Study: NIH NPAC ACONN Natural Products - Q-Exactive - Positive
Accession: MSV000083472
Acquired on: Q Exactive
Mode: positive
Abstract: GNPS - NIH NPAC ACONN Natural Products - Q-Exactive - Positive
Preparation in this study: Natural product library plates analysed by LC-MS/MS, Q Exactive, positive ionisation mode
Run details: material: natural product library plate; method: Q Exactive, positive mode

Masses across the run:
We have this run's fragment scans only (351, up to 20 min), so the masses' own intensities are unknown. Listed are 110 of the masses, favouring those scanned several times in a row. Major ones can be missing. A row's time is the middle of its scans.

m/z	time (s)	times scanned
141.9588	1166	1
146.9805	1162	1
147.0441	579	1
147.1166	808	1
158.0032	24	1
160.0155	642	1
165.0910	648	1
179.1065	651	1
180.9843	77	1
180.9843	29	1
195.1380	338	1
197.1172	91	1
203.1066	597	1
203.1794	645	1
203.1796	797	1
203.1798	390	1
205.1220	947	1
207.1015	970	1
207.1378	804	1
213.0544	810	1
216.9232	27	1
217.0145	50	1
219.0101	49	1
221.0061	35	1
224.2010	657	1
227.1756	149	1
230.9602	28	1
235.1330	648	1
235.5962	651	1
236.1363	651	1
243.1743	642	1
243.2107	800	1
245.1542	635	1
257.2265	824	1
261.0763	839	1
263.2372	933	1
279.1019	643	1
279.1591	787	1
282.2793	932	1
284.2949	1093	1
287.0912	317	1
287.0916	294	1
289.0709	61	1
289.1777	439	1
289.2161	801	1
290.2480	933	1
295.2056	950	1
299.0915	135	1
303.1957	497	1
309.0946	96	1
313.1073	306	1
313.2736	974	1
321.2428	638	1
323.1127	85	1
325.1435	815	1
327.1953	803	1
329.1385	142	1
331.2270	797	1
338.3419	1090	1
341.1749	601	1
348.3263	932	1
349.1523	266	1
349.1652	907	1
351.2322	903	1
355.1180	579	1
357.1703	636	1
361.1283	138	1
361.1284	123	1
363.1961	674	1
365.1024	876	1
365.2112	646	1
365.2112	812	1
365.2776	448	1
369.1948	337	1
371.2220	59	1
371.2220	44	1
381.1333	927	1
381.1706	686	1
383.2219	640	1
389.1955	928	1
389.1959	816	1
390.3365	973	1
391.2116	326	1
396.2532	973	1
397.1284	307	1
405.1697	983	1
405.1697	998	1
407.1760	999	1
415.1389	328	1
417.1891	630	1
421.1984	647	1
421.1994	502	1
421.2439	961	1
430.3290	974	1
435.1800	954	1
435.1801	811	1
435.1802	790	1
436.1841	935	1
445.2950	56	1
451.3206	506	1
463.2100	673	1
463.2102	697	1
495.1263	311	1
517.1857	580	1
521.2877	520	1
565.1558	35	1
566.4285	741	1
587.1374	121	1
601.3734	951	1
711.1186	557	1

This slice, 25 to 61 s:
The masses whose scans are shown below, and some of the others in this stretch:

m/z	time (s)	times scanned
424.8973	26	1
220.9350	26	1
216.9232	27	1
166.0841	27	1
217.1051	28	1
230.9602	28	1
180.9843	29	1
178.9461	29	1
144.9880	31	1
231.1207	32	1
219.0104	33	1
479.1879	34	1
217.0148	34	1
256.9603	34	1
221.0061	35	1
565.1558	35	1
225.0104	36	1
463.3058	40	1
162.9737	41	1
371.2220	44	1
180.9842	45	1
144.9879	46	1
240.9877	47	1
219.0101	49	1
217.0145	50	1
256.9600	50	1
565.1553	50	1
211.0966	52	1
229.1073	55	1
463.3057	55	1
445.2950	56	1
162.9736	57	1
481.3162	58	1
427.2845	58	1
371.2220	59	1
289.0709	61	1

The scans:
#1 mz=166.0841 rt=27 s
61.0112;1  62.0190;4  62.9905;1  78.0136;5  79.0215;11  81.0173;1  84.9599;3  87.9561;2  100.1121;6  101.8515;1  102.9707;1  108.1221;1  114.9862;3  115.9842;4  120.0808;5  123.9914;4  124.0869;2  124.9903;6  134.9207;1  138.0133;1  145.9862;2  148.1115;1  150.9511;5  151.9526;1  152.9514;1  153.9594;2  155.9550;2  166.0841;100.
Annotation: Fragments with one fitting formula: 124.0869 C6H10N3+. No confident formula. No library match.

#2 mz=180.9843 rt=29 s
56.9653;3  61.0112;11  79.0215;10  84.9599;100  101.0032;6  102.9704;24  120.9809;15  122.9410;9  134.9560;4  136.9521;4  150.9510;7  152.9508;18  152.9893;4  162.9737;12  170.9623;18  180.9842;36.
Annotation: Reads as inorganic or metal-containing ion.

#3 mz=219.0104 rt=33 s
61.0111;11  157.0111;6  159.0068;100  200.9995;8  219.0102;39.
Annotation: Ranked ion formulas (unconfirmed): C6H8ClN4OS+, score 0.51. Top candidate: [M+H]+ of C6H7ClN4OS. Assuming C6H8ClN4OS+: peaks explained: 200.9995 C6H6ClN4S+, 159.0068 C4H4ClN4O+, 61.0111 C2H5S+. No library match.

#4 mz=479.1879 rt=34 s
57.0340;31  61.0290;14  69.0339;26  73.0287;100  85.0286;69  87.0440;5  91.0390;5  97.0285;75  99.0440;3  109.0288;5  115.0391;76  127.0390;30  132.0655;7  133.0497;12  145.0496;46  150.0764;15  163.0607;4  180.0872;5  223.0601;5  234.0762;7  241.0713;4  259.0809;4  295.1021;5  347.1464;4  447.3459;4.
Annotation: [M+NH4]+ of Thalictricoside (C19H27NO12); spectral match. C1(OCC2OC(Oc3ccc(CC[N+](=O)[O-])cc3)C(O)C(O)C2O)OCC(O)C(O)C1O A positional isomer or stereoisomer could give the same spectrum.
Assigned peaks: m/z 57.0340 C3H5O+ | m/z 61.0290 C2H5O2+ | m/z 69.0339 C4H5O+ | m/z 73.0287 C3H5O2+ | m/z 85.0286 C4H5O2+ | m/z 87.0440 C4H7O2+ | m/z 91.0390 C3H7O3+ | m/z 97.0285 C5H5O2+ | m/z 99.0440 C5H7O2+ | m/z 109.0288 C6H5O2+ | m/z 115.0391 C5H7O3+ | m/z 127.0390 C6H7O3+ | m/z 132.0655 C5H10NO3+ | m/z 133.0497 C5H9O4+ | m/z 145.0496 C6H9O4+ | m/z 150.0764 C5H12NO4+ | m/z 163.0607 C6H11O5+ | m/z 180.0872 C6H14NO5+ | m/z 234.0762 C12H12NO4+ | m/z 241.0713 C11H13O6+

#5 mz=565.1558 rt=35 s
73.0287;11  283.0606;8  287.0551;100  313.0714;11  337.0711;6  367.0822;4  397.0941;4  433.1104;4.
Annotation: Tentatively Kaempferol 3-xylosyl-(1->2)-rhamnoside, CC1OC(Oc2c(-c3ccc(O)cc3)oc3cc(O)cc(O)c3c2=O)C(OC2OCC(O)C(O)C2O)C(O)C1O or a related isomer (C26H28O14, [M+H]+). Class: Flavonoids.
Assigned peaks: m/z 73.0287 C3H5O2+ | m/z 283.0606 C16H11O5+ | m/z 287.0551 C15H11O6+ | m/z 313.0714 C17H13O6+ | m/z 337.0711 C19H13O6+

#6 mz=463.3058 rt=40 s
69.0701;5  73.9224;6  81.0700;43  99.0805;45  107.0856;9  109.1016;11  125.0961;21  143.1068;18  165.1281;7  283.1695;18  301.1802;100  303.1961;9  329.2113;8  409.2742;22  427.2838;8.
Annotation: [M+H-H2O]+, C27H44O7, CC(C)(O)CCC(O)C(C)(O)C1CCC2(O)C3=CC(=O)C4CC(O)C(O)CC4(C)C3CCC12C, Ecdysterone [level 2].
Assigned peaks: m/z 81.0700 C6H9+ | m/z 99.0805 C6H11O+ | m/z 109.1016 C8H13+ | m/z 125.0961 C8H13O+ | m/z 143.1068 C8H15O2+ | m/z 301.1802 C19H25O3+ | m/z 303.1961 C19H27O3+ | m/z 329.2113 C21H29O3+ | m/z 409.2742 C27H37O3+ (loss of 3 H2O) | m/z 427.2838 C27H39O4+ (loss of 2 H2O)

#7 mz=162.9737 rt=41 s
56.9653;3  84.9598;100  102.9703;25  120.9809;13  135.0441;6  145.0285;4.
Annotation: Reads as inorganic or metal-containing ion.

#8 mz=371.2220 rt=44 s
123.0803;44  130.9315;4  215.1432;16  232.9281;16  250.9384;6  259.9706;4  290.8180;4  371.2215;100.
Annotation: Best ion formula, uncertain: C23H31O4+.
Assigned peaks: m/z 123.0803 C8H11O+ | m/z 215.1432 C15H19O+ | m/z 371.2215 precursor

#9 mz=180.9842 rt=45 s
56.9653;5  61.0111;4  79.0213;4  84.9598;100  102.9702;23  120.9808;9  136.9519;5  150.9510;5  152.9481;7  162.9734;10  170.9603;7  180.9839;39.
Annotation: Reads as inorganic or metal-containing ion.

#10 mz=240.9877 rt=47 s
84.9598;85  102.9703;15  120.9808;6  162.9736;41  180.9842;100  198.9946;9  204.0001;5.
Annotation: Reads as inorganic or metal-containing ion. A better scan would help confirm this.

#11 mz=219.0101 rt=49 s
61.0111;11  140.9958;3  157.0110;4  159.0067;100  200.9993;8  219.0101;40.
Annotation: Ranked ion formulas (unconfirmed): C6H8ClN4OS+, score 0.38; C5H8N4O2PS+, score 0.14. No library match.

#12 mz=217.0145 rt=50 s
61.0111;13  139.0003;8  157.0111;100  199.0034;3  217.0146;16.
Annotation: Best ion formula, uncertain: C6H10NaO5S+. The call may need more than this one scan.
Assigned peaks: m/z 61.0111 C2H5S+ | m/z 139.0003 C4H4NaO4+ (loss of C2H6OS) | m/z 157.0111 C4H6NaO5+ (loss of C2H4S) | m/z 217.0146 precursor

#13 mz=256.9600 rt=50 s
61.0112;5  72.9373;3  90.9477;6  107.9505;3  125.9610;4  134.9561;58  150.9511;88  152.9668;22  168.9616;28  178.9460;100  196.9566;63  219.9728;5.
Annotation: Reads as inorganic or metal-containing ion.

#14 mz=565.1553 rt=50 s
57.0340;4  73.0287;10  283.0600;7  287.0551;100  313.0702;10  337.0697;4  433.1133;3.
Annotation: Tentatively Kaempferol 3-xylosyl-(1->2)-rhamnoside, CC1OC(Oc2c(-c3ccc(O)cc3)oc3cc(O)cc(O)c3c2=O)C(OC2OCC(O)C(O)C2O)C(O)C1O or a related isomer (C26H28O14, [M+H]+).
Assigned peaks: m/z 73.0287 C3H5O2+ | m/z 283.0600 C16H11O5+ | m/z 287.0551 C15H11O6+ | m/z 313.0702 C17H13O6+

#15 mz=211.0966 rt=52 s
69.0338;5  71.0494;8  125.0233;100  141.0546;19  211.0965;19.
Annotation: Ion formula C11H15O4+; adduct and structure open.
Assigned peaks: m/z 69.0338 C4H5O+ | m/z 71.0494 C4H7O+ | m/z 125.0233 C6H5O3+ (loss of C5H10O) | m/z 141.0546 C7H9O3+ (loss of C4H6O) | m/z 211.0965 precursor

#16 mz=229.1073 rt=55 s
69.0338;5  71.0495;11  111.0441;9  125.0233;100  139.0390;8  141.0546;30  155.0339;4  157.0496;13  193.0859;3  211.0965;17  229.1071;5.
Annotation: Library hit: LL-P880gamma; C11H16O5; [M+H]+; CCCC(O)C(O)c1cc(OC)cc(=O)o1.
Assigned peaks: m/z 69.0338 C4H5O+ | m/z 71.0495 C4H7O+ | m/z 111.0441 C6H7O2+ | m/z 125.0233 C6H5O3+ (*c1cc(OC)cc(=O)o1) | m/z 139.0390 C7H7O3+ (loss of C4H10O2) | m/z 141.0546 C7H9O3+ (loss of C4H8O2) | m/z 155.0339 C7H7O4+ (*C(O)c1cc(OC)cc(=O)o1) | m/z 157.0496 C7H9O4+ (*C(O)c1cc(OC)cc(=O)o1) | m/z 193.0859 C11H13O3+ (loss of 2 H2O) | m/z 211.0965 C11H15O4+ (loss of H2O) | m/z 229.1071 precursor

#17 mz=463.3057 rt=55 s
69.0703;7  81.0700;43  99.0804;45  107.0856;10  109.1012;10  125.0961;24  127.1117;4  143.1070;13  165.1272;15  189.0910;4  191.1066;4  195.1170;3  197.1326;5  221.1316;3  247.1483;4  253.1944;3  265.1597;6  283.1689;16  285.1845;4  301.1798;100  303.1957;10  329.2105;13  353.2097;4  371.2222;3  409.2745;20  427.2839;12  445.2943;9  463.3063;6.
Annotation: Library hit: Ecdysterone; C27H44O7; [M+H-H2O]+; CC(C)(O)CCC(O)C(C)(O)C1CCC2(O)C3=CC(=O)C4CC(O)C(O)CC4(C)C3CCC12C. Regioisomers cannot be ruled out by MS2.
Assigned peaks: m/z 69.0703 C5H9+ | m/z 81.0700 C6H9+ | m/z 99.0804 C6H11O+ | m/z 107.0856 C8H11+ | m/z 109.1012 C8H13+ | m/z 125.0961 C8H13O+ | m/z 127.1117 C8H15O+ | m/z 143.1070 C8H15O2+ | m/z 165.1272 C11H17O+ | m/z 221.1316 C17H17+ | m/z 247.1483 C19H19+ | m/z 253.1944 C19H25+ | m/z 285.1845 C19H25O2+ | m/z 301.1798 C19H25O3+ | m/z 303.1957 C19H27O3+ | m/z 329.2105 C21H29O3+ | m/z 409.2745 C27H37O3+ (loss of 3 H2O) | m/z 427.2839 C27H39O4+ (loss of 2 H2O) | m/z 445.2943 C27H41O5+ (loss of H2O) | m/z 463.3063 precursor

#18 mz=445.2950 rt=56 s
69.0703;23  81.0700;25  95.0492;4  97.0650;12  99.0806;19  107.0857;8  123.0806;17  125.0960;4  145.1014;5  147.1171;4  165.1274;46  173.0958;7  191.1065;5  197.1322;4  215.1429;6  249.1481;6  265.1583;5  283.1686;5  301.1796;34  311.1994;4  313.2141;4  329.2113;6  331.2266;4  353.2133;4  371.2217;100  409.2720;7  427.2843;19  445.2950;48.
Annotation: Comes out with scan 17, and together they fit one molecule, C27H44O7, as [M+H-H2O]+ there and [M+H-2H2O]+ here. The ion is then C27H41O5+.
Assigned peaks: m/z 69.0703 C5H9+ | m/z 81.0700 C6H9+ | m/z 95.0492 C6H7O+ | m/z 97.0650 C6H9O+ | m/z 99.0806 C6H11O+ | m/z 107.0857 C8H11+ | m/z 123.0806 C8H11O+ | m/z 145.1014 C11H13+ | m/z 147.1171 C11H15+ | m/z 165.1274 C11H17O+ | m/z 173.0958 C12H13O+ | m/z 191.1065 C12H15O2+ | m/z 197.1322 C15H17+ | m/z 215.1429 C15H19O+ | m/z 249.1481 C15H21O3+ | m/z 283.1686 C19H23O2+ | m/z 301.1796 C19H25O3+ | m/z 329.2113 C21H29O3+ | m/z 331.2266 C21H31O3+ | m/z 371.2217 C23H31O4+ (loss of C4H10O) | m/z 427.2843 C27H39O4+ (loss of H2O) | m/z 445.2950 precursor

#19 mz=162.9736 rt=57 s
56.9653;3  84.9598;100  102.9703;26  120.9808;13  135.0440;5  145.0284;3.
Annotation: Reads as inorganic or metal-containing ion.

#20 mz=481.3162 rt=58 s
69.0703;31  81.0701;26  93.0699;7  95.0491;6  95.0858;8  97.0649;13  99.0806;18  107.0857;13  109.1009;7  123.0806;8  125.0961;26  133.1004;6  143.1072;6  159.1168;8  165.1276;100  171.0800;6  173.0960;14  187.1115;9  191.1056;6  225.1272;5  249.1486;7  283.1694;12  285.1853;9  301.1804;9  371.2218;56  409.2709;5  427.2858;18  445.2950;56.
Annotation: Appears at about the same time as scan 17, and the two masses fit one molecule, C27H44O7, as [M+H-H2O]+ there and [M+H]+ here. Likely Ecdysterone, CC(C)(O)CCC(O)C(C)(O)C1CCC2(O)C3=CC(=O)C4CC(O)C(O)CC4(C)C3CCC12C (C27H44O7, [M+H]+).
Assigned peaks: m/z 69.0703 C5H9+ | m/z 81.0701 C6H9+ | m/z 93.0699 C7H9+ | m/z 95.0491 C6H7O+ | m/z 95.0858 C7H11+ | m/z 97.0649 C6H9O+ | m/z 99.0806 C6H11O+ | m/z 107.0857 C8H11+ | m/z 109.1009 C8H13+ | m/z 123.0806 C8H11O+ | m/z 125.0961 C8H13O+ | m/z 133.1004 C10H13+ | m/z 143.1072 C8H15O2+ | m/z 159.1168 C12H15+ | m/z 165.1276 C11H17O+ | m/z 171.0800 C12H11O+ | m/z 173.0960 C12H13O+ | m/z 187.1115 C13H15O+ | m/z 225.1272 C16H17O+ | m/z 249.1486 C15H21O3+ | m/z 445.2950 C27H41O5+ (loss of 2 H2O)
Candidates for C27H44O7 [M+H]+, with the chance of each: Ecdysterone, CC(C)(O)CCC(O)C(C)(O)C1CCC2(O)C3=CC(=O)C4CC(O)C(O)CC4(C)C3CCC12C: 74% | CC(C)(O)CCC(O)C(C)(O)C1CCC(=O)C23CC(=O)C4CC(O)C(O)CC4(C)C2CCC13C: 3% | something else: 23%

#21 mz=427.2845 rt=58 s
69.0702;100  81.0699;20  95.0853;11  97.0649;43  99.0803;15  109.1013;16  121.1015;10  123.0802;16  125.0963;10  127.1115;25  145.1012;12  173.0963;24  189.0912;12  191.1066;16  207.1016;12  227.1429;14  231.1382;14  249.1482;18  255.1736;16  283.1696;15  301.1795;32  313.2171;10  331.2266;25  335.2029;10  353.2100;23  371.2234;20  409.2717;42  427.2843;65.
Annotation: Ion formula C27H39O4+; adduct and structure open. Possibly formed in the source.
Assigned peaks: m/z 69.0702 C5H9+ | m/z 81.0699 C6H9+ | m/z 95.0853 C7H11+ | m/z 97.0649 C6H9O+ | m/z 99.0803 C6H11O+ | m/z 109.1013 C8H13+ | m/z 121.1015 C9H13+ | m/z 123.0802 C8H11O+ | m/z 125.0963 C8H13O+ | m/z 127.1115 C8H15O+ | m/z 145.1012 C11H13+ | m/z 173.0963 C12H13O+ | m/z 189.0912 C12H13O2+ | m/z 191.1066 C12H15O2+ | m/z 207.1016 C12H15O3+ | m/z 227.1429 C16H19O+ | m/z 231.1382 C15H19O2+ | m/z 249.1482 C15H21O3+ | m/z 255.1736 C18H23O+ | m/z 283.1696 C19H23O2+ | m/z 301.1795 C19H25O3+ | m/z 313.2171 C21H29O2+ | m/z 331.2266 C21H31O3+ (loss of C6H8O) | m/z 427.2843 precursor

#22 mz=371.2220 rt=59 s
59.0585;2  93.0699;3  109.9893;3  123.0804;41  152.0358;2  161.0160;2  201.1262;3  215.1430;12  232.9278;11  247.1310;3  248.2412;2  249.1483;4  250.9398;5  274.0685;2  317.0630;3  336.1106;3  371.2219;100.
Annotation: Fragments with one fitting formula: 123.0804 C8H11O+, 93.0699 C7H9+. Ranked ion formulas (unconfirmed): C23H31O4+, score 0.38. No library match.

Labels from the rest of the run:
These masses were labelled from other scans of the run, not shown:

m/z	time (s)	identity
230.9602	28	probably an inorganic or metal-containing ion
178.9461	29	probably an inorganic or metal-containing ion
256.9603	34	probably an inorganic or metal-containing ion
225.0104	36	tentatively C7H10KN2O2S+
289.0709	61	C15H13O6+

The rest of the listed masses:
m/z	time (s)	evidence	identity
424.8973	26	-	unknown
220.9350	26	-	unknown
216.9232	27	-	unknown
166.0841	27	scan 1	unknown
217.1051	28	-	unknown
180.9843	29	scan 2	probably an inorganic or metal-containing ion
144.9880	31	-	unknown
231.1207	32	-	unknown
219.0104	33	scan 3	unknown
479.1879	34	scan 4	putatively Thalictricoside or an isomer, C19H27NO12 [M+NH4]+
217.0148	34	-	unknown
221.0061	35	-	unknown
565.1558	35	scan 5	tentatively Kaempferol 3-xylosyl-(1->2)-rhamnoside or an isomer, C26H28O14 [M+H]+
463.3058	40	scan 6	putatively Ecdysterone, C27H44O7 [M+H-H2O]+
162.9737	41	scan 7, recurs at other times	probably an inorganic or metal-containing ion (perhaps background, or a peak's tail)
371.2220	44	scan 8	tentatively C23H31O4+
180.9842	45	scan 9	probably an inorganic or metal-containing ion
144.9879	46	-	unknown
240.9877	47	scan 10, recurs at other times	probably an inorganic or metal-containing ion (perhaps background, or a peak's tail)
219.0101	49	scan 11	unknown
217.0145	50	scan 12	tentatively C6H10NaO5S+
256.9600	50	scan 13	probably an inorganic or metal-containing ion
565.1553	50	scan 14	tentatively Kaempferol 3-xylosyl-(1->2)-rhamnoside or an isomer, C26H28O14 [M+H]+
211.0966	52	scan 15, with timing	probably [M+H-H2O]+ of the molecule that gives 229.1073 (putatively LL-P880gamma)
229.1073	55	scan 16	putatively LL-P880gamma, C11H16O5 [M+H]+
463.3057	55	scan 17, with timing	probably [M+H-H2O]+ of the molecule that gives 481.3162 (likely Ecdysterone)
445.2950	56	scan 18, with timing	probably [M+H-2H2O]+ of the molecule that gives 481.3162 (likely Ecdysterone)
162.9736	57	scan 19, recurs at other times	probably an inorganic or metal-containing ion (perhaps background, or a peak's tail)
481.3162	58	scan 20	likely Ecdysterone, C27H44O7 [M+H]+
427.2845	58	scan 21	C27H39O4+
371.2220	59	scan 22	unknown

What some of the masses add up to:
- At 55 s, 2 masses probably come from one molecule, putatively LL-P880gamma (C11H16O5): 229.1073 [M+H]+ and 211.0966 [M+H-H2O]+.
- At 58 s, 3 masses probably come from one molecule, likely Ecdysterone (C27H44O7): 481.3162 [M+H]+, 463.3057 [M+H-H2O]+ and 445.2950 [M+H-2H2O]+.